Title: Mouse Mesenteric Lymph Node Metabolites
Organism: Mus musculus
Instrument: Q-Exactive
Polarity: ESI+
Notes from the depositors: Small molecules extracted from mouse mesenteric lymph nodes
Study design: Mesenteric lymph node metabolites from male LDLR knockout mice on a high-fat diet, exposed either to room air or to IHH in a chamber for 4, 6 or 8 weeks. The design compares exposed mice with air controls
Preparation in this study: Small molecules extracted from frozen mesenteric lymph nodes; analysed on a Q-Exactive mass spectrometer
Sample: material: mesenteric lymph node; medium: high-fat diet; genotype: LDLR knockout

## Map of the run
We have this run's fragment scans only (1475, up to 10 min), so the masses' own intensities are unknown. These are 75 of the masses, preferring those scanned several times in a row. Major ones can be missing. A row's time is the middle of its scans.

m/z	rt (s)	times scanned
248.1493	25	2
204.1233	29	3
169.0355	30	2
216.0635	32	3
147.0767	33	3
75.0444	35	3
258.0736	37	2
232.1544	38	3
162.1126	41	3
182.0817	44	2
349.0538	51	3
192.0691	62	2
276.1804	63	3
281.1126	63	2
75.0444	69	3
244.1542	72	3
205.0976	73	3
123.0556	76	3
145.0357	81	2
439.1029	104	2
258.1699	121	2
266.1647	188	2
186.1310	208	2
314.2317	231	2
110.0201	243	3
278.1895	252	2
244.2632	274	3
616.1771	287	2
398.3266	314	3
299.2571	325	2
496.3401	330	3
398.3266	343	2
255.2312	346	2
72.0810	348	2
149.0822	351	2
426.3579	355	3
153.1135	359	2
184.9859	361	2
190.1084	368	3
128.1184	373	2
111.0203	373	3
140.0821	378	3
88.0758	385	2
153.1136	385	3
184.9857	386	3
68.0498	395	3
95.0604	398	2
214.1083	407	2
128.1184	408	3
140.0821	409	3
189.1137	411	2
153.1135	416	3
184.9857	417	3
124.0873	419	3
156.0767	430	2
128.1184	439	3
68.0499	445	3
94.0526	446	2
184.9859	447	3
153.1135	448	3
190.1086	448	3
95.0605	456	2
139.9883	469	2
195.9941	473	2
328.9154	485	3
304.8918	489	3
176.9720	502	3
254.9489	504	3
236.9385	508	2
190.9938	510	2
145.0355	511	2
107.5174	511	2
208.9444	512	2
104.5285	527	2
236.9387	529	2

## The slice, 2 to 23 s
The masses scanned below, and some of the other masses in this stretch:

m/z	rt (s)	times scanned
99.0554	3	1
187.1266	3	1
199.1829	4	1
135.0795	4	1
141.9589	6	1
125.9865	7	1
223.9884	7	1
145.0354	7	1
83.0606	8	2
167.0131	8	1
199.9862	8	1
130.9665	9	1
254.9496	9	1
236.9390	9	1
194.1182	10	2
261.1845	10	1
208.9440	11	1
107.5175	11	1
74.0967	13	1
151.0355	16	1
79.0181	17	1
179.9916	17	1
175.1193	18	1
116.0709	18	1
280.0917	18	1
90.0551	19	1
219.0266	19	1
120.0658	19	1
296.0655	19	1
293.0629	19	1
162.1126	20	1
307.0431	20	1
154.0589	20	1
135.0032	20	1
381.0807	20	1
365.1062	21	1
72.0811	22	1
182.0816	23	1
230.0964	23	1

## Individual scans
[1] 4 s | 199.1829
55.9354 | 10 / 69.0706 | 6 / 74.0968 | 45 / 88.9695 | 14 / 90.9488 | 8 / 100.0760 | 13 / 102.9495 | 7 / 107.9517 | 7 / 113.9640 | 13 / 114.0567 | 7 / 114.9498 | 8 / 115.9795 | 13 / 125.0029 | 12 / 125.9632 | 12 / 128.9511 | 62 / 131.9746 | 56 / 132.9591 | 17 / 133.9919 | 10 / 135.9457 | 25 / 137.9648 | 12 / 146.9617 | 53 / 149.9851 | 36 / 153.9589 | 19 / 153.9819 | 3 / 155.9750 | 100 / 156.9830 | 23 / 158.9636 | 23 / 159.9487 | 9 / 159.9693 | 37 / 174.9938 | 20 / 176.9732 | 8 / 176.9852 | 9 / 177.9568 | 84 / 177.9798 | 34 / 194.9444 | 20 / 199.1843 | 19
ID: By mass alone: 69.0706 C5H9+.

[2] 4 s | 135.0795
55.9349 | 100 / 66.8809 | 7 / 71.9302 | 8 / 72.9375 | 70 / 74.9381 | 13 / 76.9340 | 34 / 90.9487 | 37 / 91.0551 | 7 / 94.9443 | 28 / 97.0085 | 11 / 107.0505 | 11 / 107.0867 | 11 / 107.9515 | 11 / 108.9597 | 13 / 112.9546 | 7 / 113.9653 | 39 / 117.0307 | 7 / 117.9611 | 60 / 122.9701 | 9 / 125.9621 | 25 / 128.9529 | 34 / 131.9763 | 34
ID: Ion formula probably C9H11O+. This spectrum alone may not be enough to confirm it. Much of the strong signal is not assigned to this ion.

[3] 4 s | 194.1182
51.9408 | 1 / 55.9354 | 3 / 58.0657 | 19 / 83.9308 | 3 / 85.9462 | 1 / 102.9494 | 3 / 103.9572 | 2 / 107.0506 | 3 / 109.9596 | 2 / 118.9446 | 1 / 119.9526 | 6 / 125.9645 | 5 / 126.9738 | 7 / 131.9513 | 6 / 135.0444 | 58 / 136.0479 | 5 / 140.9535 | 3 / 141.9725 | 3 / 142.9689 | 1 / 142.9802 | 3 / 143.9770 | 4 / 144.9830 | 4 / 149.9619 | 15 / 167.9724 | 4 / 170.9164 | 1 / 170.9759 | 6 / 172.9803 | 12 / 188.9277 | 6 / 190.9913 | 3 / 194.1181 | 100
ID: C11H16NO2+; most likely C11H15NO2 as [M+H]+. No structure assigned. A better scan would help confirm this. Confidence 0.75.
Peaks: 58.0657 C3H8N+ | 135.0444 C8H7O2+ (C3H9N lost) | 194.1181 C11H16NO2+ precursor

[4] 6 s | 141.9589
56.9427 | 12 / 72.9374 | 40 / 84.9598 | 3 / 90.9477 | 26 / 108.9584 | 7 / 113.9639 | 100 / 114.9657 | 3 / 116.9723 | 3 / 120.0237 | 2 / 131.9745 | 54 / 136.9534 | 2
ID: Likely inorganic or metal-containing ion. Confidence 0.80.

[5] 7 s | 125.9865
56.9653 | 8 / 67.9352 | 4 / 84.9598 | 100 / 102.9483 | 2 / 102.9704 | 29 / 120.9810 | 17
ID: Probably not a sample metabolite as such: calcium adduct ion, CaC3H4NO2+. Confidence 0.65.

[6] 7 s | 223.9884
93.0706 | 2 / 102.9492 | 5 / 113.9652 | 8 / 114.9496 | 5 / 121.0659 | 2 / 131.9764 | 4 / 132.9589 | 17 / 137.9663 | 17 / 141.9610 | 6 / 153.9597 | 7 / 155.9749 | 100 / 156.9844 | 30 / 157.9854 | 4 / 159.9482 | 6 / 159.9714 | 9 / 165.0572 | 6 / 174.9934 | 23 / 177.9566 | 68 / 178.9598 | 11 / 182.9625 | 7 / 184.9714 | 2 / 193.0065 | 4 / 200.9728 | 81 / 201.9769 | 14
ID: Likely inorganic or metal-containing ion. Confidence 0.80.

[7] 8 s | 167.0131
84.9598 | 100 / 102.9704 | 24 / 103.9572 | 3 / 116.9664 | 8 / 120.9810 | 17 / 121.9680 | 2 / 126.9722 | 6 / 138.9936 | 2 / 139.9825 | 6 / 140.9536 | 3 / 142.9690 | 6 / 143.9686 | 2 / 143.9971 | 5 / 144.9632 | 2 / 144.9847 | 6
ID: Likely inorganic or metal-containing ion. Confidence 0.80.

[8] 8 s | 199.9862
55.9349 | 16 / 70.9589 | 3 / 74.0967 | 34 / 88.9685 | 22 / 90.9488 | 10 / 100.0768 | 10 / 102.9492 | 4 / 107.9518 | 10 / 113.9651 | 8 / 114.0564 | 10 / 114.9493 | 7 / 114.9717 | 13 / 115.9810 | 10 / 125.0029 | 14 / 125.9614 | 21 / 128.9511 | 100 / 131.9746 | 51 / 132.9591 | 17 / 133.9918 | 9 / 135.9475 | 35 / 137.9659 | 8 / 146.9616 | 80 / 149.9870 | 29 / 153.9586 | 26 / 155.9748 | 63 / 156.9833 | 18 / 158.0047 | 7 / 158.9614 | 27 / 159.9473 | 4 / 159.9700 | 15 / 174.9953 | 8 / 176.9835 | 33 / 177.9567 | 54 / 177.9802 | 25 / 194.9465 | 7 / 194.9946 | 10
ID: Likely inorganic or metal-containing ion. Confidence 0.80.

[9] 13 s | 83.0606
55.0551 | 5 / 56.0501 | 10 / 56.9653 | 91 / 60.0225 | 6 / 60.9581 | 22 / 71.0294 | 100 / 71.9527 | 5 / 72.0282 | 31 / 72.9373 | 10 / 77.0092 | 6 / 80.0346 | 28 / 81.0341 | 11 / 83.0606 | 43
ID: Composition C4H7N2+; not identified further. A better scan would help confirm this. Much of the strong signal is not assigned to this ion.

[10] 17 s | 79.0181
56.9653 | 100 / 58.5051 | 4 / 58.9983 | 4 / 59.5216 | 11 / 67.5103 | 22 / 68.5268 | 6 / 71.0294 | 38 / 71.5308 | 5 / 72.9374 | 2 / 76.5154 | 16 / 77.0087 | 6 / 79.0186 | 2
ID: Ion formula probably C5H3O+. May be an in-source fragment. Much of the strong signal is not assigned to this ion.

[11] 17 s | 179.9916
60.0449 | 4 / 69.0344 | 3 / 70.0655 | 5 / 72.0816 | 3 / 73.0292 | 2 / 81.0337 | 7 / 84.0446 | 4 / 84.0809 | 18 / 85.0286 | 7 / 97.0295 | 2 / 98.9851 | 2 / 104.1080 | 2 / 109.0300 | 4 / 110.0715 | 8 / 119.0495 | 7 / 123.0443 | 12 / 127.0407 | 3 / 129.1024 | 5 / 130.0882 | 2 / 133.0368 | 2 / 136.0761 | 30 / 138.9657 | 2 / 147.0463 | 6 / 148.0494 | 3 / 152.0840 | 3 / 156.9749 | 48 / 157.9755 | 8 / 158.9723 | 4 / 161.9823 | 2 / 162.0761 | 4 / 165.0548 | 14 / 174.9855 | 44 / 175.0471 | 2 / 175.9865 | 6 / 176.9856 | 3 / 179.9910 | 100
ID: Not annotated.

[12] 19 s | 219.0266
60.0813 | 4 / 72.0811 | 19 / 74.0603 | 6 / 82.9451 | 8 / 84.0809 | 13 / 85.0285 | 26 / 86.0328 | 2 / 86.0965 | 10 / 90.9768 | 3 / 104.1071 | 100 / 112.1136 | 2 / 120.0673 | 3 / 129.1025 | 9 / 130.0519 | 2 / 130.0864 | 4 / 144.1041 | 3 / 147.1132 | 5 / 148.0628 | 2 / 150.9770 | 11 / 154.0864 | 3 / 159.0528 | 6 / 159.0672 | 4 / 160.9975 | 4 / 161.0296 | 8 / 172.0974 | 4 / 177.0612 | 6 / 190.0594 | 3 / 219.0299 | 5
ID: By mass alone: 85.0285 C4H5O2+, 74.0603 C3H8NO+.

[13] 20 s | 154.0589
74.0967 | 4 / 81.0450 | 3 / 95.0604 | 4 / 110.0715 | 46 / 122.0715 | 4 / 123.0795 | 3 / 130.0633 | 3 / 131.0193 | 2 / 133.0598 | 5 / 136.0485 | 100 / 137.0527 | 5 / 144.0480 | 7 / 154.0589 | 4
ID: [M+Na]+ of C4H9N3O2, probably Creatine, CN(CC(=O)O)C(=N)N. Confidence 0.79. Class: Carboxylic acids and derivatives. This ion alone may not settle the call.
Peaks: 136.0485 C4H7N3NaO+ (H2O lost) | 154.0589 C4H9N3NaO2+ precursor

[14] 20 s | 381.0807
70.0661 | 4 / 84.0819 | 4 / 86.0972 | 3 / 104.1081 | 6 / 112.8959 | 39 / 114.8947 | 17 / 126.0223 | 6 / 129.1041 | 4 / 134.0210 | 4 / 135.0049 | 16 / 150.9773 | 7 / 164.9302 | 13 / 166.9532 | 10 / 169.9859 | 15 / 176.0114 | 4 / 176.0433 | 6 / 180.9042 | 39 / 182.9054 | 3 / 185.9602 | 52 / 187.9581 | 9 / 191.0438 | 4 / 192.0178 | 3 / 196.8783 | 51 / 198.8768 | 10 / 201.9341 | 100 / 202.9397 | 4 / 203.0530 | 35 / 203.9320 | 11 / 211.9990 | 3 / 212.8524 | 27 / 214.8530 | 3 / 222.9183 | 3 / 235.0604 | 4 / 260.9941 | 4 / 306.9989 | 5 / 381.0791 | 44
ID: Likely inorganic or metal-containing ion. Confidence 0.80.

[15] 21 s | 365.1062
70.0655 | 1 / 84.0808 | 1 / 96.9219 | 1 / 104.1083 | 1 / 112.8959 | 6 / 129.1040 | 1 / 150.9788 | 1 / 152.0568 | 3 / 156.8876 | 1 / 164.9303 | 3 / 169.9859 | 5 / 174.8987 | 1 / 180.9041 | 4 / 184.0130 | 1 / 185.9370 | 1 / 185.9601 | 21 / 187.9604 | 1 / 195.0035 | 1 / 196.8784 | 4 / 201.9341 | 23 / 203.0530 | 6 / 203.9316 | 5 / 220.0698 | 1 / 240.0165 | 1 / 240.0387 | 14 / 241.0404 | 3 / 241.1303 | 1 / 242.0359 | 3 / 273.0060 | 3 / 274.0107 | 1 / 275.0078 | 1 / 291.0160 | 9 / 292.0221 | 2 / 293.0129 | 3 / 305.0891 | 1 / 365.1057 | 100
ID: Likely metal adduct ion. Confidence 0.51.

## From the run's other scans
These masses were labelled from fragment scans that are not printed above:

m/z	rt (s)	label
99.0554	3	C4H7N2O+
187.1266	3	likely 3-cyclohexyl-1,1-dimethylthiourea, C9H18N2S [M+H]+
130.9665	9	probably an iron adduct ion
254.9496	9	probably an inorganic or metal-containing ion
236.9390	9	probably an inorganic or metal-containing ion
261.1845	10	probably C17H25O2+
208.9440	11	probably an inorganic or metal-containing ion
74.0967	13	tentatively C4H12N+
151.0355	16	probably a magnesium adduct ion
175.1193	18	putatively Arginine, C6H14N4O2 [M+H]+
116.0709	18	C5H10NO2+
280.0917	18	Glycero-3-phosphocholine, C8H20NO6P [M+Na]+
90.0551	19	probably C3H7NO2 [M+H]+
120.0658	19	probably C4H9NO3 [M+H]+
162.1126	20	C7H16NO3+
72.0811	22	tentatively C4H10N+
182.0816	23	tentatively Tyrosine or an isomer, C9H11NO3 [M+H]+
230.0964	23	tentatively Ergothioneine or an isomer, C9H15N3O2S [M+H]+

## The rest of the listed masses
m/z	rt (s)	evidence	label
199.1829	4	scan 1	not assigned
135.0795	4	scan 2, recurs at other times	tentatively C9H11O+ (the spectrum may be mixed) (perhaps background, or a peak's tail)
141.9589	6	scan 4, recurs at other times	probably an inorganic or metal-containing ion (perhaps background, or a peak's tail)
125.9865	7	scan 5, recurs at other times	probably a calcium adduct ion (perhaps background, or a peak's tail)
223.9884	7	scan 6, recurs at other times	probably an inorganic or metal-containing ion (perhaps background, or a peak's tail)
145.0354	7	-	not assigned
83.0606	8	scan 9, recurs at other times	probably C4H7N2+ (the spectrum may be mixed) (perhaps background, or a peak's tail)
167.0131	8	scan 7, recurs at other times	probably an inorganic or metal-containing ion (perhaps background, or a peak's tail)
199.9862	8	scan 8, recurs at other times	probably an inorganic or metal-containing ion (perhaps background, or a peak's tail)
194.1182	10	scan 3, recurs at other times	probably C11H15NO2 [M+H]+ (perhaps background, or a peak's tail)
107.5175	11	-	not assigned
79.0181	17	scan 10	tentatively C5H3O+ (the spectrum may be mixed)
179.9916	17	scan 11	not assigned
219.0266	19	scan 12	not assigned
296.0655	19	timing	probably [M+K]+ of the molecule that gives 280.0917 (Glycero-3-phosphocholine)
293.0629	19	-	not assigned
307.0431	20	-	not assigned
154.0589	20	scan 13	likely Creatine, C4H9N3O2 [M+Na]+
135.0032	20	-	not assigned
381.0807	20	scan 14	probably an inorganic or metal-containing ion
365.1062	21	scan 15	probably a metal adduct ion

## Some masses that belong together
- At 18 s, 2 masses probably come from one molecule, Glycero-3-phosphocholine (C8H20NO6P): 280.0917 [M+Na]+ and 296.0655 [M+K]+.